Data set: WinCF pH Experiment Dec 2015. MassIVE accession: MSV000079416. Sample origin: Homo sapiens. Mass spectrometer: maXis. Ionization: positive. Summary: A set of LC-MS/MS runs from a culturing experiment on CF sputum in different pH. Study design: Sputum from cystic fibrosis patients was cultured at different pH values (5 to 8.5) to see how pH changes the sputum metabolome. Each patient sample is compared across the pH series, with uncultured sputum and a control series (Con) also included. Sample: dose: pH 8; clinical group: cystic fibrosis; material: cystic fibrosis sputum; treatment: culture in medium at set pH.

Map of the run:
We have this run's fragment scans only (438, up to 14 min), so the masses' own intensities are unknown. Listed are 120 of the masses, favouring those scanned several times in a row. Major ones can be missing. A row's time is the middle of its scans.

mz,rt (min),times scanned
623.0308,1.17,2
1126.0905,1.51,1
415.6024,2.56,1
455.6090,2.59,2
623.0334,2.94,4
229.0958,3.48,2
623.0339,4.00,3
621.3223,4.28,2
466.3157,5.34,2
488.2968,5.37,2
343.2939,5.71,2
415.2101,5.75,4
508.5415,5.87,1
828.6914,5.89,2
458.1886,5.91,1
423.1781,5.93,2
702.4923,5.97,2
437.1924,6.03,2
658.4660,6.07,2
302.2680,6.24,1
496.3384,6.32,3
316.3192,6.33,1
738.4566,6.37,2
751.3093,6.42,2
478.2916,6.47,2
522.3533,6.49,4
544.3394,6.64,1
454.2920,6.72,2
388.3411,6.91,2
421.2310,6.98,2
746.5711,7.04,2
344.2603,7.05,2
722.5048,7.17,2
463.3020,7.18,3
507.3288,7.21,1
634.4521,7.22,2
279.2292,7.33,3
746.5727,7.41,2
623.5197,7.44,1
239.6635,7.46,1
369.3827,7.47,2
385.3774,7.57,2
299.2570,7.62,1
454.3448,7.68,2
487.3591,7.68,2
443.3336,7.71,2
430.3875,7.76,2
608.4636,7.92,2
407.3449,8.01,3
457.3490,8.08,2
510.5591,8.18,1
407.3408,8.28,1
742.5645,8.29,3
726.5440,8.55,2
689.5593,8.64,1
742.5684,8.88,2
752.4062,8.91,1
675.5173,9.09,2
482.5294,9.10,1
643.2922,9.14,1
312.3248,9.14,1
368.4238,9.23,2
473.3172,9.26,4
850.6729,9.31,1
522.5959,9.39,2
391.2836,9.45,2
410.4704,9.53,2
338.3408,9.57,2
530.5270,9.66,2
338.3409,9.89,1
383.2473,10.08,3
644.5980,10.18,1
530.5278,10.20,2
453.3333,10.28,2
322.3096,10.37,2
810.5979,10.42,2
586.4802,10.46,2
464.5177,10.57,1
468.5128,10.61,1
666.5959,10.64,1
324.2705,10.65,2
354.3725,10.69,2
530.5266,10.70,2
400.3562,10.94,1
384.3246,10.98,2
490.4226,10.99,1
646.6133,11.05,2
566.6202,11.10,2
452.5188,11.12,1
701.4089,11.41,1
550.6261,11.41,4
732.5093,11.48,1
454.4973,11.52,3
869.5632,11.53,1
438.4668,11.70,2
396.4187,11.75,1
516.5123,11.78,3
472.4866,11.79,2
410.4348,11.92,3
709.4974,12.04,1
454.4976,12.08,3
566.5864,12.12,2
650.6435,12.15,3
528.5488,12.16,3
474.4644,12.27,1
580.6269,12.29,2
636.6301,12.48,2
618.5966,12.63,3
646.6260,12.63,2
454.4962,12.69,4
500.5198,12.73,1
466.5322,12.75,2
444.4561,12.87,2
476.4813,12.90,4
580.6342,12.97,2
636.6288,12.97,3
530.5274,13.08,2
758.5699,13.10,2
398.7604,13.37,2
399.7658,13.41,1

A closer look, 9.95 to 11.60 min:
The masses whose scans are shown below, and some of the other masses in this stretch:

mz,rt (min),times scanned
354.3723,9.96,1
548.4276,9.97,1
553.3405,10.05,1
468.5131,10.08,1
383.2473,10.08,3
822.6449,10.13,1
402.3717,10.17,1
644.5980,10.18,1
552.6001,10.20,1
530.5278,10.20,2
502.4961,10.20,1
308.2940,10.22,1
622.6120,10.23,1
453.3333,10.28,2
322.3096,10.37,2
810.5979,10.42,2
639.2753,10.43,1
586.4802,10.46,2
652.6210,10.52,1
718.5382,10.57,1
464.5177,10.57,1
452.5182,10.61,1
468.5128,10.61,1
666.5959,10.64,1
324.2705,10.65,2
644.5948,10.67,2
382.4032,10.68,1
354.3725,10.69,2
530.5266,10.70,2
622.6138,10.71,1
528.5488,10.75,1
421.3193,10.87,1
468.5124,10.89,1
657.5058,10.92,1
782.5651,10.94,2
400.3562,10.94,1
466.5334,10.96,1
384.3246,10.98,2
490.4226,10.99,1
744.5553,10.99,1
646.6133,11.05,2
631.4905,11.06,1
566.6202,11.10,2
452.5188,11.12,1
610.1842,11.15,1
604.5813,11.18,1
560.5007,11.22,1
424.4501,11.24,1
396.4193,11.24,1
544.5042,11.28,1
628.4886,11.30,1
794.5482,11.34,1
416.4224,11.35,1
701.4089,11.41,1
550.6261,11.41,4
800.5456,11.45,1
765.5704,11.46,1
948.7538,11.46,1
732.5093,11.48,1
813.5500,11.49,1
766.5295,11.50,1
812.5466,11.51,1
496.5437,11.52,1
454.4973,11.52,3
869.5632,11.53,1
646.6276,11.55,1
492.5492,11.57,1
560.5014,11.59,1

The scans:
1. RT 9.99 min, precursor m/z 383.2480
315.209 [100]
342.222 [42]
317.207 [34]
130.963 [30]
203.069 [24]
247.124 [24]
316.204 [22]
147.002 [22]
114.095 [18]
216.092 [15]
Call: Tentative composition C27H31N2+. A better scan would help confirm this. Much of the strong signal is not assigned to this ion.

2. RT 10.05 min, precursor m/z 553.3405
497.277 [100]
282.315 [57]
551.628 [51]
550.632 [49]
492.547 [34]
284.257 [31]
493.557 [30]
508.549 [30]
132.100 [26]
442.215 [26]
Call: Mass differences fit C4H8 to 497.277.

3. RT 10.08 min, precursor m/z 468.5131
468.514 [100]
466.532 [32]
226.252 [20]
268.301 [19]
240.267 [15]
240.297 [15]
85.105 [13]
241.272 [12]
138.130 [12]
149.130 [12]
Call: Tentative composition C31H66NO+. A better scan would help confirm this. Much of the strong signal is not assigned to this ion.

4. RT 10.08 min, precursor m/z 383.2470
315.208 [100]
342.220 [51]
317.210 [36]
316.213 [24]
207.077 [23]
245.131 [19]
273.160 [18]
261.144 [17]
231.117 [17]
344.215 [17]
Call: Tentative composition C27H31N2+. A better scan would help confirm this.

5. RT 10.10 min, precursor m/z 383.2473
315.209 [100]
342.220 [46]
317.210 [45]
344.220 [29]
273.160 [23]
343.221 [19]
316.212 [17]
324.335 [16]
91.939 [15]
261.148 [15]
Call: Tentative composition C27H31N2+. A better scan would help confirm this. Confidence 0.77.
Peak formulas, by exact mass:
342.220 C25H28N+ (loss of C2H3N)
315.209 C24H27+ (loss of C3H4N2)
261.148 C19H19N+•

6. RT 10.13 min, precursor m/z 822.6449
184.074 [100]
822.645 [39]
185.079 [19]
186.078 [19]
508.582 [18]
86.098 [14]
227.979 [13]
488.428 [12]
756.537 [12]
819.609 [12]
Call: Tentative composition C45H90N3NaO6P+. Another ion of the same compound would help confirm this. Confidence 0.65.
Peak formulas, by exact mass:
822.645 C45H90N3NaO6P+ precursor
508.582 C35H74N+

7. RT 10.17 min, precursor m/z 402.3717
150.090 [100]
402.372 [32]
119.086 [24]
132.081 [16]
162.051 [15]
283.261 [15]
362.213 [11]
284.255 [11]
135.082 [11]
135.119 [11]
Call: Tentative composition C27H48NO+. Confidence 0.83.
Peak formulas, by exact mass:
402.372 C27H48NO+ precursor
150.090 C9H12NO+
132.081 C9H10N+
119.086 C9H11+

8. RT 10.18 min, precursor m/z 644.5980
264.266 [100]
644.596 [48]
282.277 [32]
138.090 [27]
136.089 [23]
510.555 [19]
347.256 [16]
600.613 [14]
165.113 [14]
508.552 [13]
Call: Mass differences fit CO2 to 600.613.

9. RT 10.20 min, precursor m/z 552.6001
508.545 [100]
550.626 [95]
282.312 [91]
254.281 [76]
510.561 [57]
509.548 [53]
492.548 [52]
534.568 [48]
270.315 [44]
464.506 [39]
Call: Unassigned.

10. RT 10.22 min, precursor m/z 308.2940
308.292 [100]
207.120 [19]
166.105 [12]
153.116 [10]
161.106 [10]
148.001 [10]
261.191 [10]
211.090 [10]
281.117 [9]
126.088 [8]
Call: Tentative composition C20H38NO+. A better scan would help confirm this.

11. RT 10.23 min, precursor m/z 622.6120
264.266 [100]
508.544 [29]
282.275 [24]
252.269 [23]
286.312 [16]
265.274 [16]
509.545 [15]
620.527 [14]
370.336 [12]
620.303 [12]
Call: Level 3: Cer 18:1;O2/22:0 | C40H79NO3 | [M+H]+.
Peak formulas, by exact mass:
508.544 C34H70NO+
264.266 C18H34N+
252.269 C17H34N+

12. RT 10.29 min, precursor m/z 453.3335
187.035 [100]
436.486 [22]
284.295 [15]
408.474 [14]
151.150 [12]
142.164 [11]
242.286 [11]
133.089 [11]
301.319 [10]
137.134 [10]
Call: Tentative composition C30H45O3+. Much of the strong signal is not assigned to this ion.

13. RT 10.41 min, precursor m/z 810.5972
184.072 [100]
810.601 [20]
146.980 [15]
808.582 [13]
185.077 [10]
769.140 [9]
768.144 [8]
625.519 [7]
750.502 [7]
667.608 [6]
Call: Likely the lipid PC 38:4 (C46H84NO8P, [M+H]+). Confidence 0.76.

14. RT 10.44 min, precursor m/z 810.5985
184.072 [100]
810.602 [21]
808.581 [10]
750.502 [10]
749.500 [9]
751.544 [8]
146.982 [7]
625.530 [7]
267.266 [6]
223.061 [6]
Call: Likely the lipid PC 38:4 (C46H84NO8P, [M+H]+). Confidence 0.81.
Peak formulas, by exact mass:
810.602 C46H85NO8P+ precursor
267.266 C18H35O+

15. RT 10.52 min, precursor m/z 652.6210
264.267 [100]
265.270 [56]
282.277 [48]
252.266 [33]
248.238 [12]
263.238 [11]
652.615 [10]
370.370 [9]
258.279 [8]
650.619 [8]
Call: Likely the lipid Cer 41:1;O3 (C41H81NO4, [M+H]+). Confidence 0.75.
Peak formulas, by exact mass:
652.615 C41H82NO4+ precursor
282.277 C18H36NO+
264.267 C18H34N+
258.279 C16H36NO+
252.266 C17H34N+
248.238 C17H30N+

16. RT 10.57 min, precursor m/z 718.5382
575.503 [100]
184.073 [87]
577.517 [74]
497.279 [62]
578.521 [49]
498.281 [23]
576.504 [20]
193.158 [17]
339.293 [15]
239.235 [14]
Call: The ion is C39H77NO8P+. A better scan would help confirm this. Confidence 0.91.
Peak formulas, by exact mass:
577.517 C37H69O4+
575.503 C37H67O4+
239.235 C16H31O+
193.158 C13H21O+

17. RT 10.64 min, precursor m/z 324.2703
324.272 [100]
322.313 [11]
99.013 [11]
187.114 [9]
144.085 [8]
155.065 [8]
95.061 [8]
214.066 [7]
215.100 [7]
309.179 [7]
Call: Small ions: 95.061 C5H7N2+.

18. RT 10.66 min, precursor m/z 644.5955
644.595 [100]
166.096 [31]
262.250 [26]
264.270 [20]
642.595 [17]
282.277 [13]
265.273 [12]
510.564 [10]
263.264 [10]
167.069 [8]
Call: Tentative composition C40H79NNaO3+. Another ion of the same compound would help confirm this.

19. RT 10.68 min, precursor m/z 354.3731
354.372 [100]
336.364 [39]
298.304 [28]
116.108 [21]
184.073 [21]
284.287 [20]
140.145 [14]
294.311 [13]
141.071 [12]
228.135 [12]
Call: Mass differences fit H2O to 336.364.

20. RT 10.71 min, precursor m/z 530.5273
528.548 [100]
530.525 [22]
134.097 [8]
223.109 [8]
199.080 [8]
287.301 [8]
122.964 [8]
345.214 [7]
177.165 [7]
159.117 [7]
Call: Tentative composition C36H68NO+. Much of the strong signal is not assigned to this ion.

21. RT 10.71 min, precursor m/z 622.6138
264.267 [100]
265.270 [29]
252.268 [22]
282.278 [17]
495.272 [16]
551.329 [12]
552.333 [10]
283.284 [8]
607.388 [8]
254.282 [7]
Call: A weak lead: Cer 40:1;O2, C40H79NO3, [M+H]+. Confidence 0.58.
Peak formulas, by exact mass:
282.278 C18H36NO+
264.267 C18H34N+
254.282 C17H36N+
252.268 C17H34N+

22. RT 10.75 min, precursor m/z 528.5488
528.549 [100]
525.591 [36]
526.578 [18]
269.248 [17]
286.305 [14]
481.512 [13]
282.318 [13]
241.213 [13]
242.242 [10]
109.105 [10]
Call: Unknown.

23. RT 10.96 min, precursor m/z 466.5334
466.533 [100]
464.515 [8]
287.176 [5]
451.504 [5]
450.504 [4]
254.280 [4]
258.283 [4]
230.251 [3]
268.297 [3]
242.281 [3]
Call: Tentative composition C32H68N+. A better scan would help confirm this.

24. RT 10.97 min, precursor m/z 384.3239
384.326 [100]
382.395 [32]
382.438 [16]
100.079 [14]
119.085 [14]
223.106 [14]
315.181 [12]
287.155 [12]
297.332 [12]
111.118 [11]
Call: Small ions: 119.085 C9H11+.

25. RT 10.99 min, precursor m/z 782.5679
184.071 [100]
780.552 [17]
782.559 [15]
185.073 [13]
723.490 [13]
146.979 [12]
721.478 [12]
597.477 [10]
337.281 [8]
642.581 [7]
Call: A weak lead: PC 36:4, C44H80NO8P, [M+H]+. Confidence 0.55.
Peak formulas, by exact mass:
723.490 C41H72O8P+ (loss of C3H9N)
642.581 C42H76NO3+
597.477 C38H63NO4+•

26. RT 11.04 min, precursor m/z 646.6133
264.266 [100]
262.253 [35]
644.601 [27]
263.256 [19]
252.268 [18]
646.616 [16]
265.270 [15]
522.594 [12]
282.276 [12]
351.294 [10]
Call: Fragments are those of a ceramide. Mass fits Cer 42:3;O2, C42H79NO3, as [M+H]+.
Peak formulas, by exact mass:
646.616 C42H80NO3+ precursor
522.594 C36H76N+
264.266 C18H34N+
262.253 C18H32N+
252.268 C17H34N+

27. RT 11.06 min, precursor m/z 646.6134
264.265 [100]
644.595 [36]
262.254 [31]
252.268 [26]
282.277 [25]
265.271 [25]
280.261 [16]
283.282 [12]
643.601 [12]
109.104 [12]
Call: Tentative composition C42H80NO3+. A better scan would help confirm this.

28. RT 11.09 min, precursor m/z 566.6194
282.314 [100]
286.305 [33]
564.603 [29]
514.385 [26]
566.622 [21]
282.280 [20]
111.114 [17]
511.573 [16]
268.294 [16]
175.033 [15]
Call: Tentative composition C38H80NO+.

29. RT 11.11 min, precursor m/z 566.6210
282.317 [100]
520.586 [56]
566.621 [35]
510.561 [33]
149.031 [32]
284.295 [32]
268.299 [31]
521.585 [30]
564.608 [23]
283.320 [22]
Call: Tentative composition C38H80NO+.

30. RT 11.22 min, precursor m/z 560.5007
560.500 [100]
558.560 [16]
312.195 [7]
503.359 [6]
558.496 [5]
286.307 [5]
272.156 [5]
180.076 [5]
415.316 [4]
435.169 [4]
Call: Tentative composition C34H67NNaO3+. Another ion of the same compound would help confirm this.

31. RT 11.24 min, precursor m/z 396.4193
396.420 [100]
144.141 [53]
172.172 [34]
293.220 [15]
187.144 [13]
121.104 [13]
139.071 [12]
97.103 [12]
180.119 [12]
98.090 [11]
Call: Tentative composition C26H54NO+. A better scan would help confirm this. Much of the strong signal is not assigned to this ion.

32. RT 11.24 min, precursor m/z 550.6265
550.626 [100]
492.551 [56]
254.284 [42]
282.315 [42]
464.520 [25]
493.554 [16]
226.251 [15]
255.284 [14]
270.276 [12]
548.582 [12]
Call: Tentative composition C38H80N+.

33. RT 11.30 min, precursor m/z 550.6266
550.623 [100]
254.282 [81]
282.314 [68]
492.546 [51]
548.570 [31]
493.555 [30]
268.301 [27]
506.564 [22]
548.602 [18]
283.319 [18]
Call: Tentative composition C38H80N+.

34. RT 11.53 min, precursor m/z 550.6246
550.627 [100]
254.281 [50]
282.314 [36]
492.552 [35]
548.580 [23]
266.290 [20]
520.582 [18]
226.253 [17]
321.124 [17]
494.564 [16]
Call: Tentative composition C38H80N+.

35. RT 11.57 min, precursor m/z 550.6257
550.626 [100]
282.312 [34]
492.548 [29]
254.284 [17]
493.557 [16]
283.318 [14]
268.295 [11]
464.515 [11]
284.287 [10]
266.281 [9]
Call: Tentative composition C38H80N+.

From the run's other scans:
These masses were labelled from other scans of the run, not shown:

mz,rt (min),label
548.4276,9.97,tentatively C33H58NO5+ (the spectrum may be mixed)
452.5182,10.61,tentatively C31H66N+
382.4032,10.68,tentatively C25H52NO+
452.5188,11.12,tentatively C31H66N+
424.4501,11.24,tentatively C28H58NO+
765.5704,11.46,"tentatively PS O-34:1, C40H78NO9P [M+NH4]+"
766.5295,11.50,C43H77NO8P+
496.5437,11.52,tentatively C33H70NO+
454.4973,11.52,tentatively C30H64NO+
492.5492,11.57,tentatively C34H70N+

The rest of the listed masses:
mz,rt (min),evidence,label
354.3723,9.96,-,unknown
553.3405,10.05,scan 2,unknown
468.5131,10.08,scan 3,tentatively C31H66NO+ (the spectrum may be mixed)
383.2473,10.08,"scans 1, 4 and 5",tentatively C27H31N2+ (the spectrum may be mixed)
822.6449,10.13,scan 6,tentatively C45H90N3NaO6P+
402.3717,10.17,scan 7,tentatively C27H48NO+
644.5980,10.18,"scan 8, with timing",probably [M+Na]+ of the molecule that gives 622.6120 (Cer 18:1;O2/22:0)
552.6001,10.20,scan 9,unknown
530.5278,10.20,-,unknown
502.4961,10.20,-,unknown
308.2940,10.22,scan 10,tentatively C20H38NO+
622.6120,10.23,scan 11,"Cer 18:1;O2/22:0, C40H79NO3 [M+H]+"
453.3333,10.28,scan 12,tentatively C30H45O3+ (the spectrum may be mixed)
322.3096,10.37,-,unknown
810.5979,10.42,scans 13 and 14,"likely PC 38:4, C46H84NO8P [M+H]+"
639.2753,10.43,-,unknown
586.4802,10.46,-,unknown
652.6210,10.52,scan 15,"likely Cer 41:1;O3, C41H81NO4 [M+H]+"
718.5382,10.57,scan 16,probably C39H77NO8P+
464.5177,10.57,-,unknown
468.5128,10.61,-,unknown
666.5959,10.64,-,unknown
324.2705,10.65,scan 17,unknown
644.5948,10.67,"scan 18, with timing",probably [M+Na]+ of the molecule that gives 622.6138 (tentatively Cer 40:1;O2)
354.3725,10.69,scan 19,unknown
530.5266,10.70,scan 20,tentatively C36H68NO+ (the spectrum may be mixed)
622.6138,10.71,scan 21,"tentatively Cer 40:1;O2, C40H79NO3 [M+H]+"
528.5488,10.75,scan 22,unknown
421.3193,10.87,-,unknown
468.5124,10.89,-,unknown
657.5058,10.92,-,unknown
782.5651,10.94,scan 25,"tentatively PC 36:4, C44H80NO8P [M+H]+"
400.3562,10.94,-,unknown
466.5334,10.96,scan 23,tentatively C32H68N+
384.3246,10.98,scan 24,unknown
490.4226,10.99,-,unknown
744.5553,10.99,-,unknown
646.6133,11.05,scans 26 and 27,"Cer 42:3;O2, C42H79NO3 [M+H]+"
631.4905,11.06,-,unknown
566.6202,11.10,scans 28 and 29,tentatively C38H80NO+
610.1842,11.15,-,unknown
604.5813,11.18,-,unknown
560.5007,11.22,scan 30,tentatively C34H67NNaO3+
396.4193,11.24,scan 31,tentatively C26H54NO+ (the spectrum may be mixed)
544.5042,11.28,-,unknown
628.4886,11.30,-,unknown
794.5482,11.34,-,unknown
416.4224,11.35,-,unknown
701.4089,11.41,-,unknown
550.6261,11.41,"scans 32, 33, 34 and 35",tentatively C38H80N+
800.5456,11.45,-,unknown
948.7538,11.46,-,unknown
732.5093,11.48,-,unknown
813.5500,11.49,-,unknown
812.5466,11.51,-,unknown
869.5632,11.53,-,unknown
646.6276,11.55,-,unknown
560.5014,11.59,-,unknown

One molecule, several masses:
- At 10.23 min, 2 masses probably come from one molecule, Cer 18:1;O2/22:0 (C40H79NO3): 622.6120 [M+H]+ and 644.5980 [M+Na]+.
- At 10.71 min, 2 masses probably come from one molecule, tentatively Cer 40:1;O2 (C40H79NO3): 622.6138 [M+H]+ and 644.5948 [M+Na]+.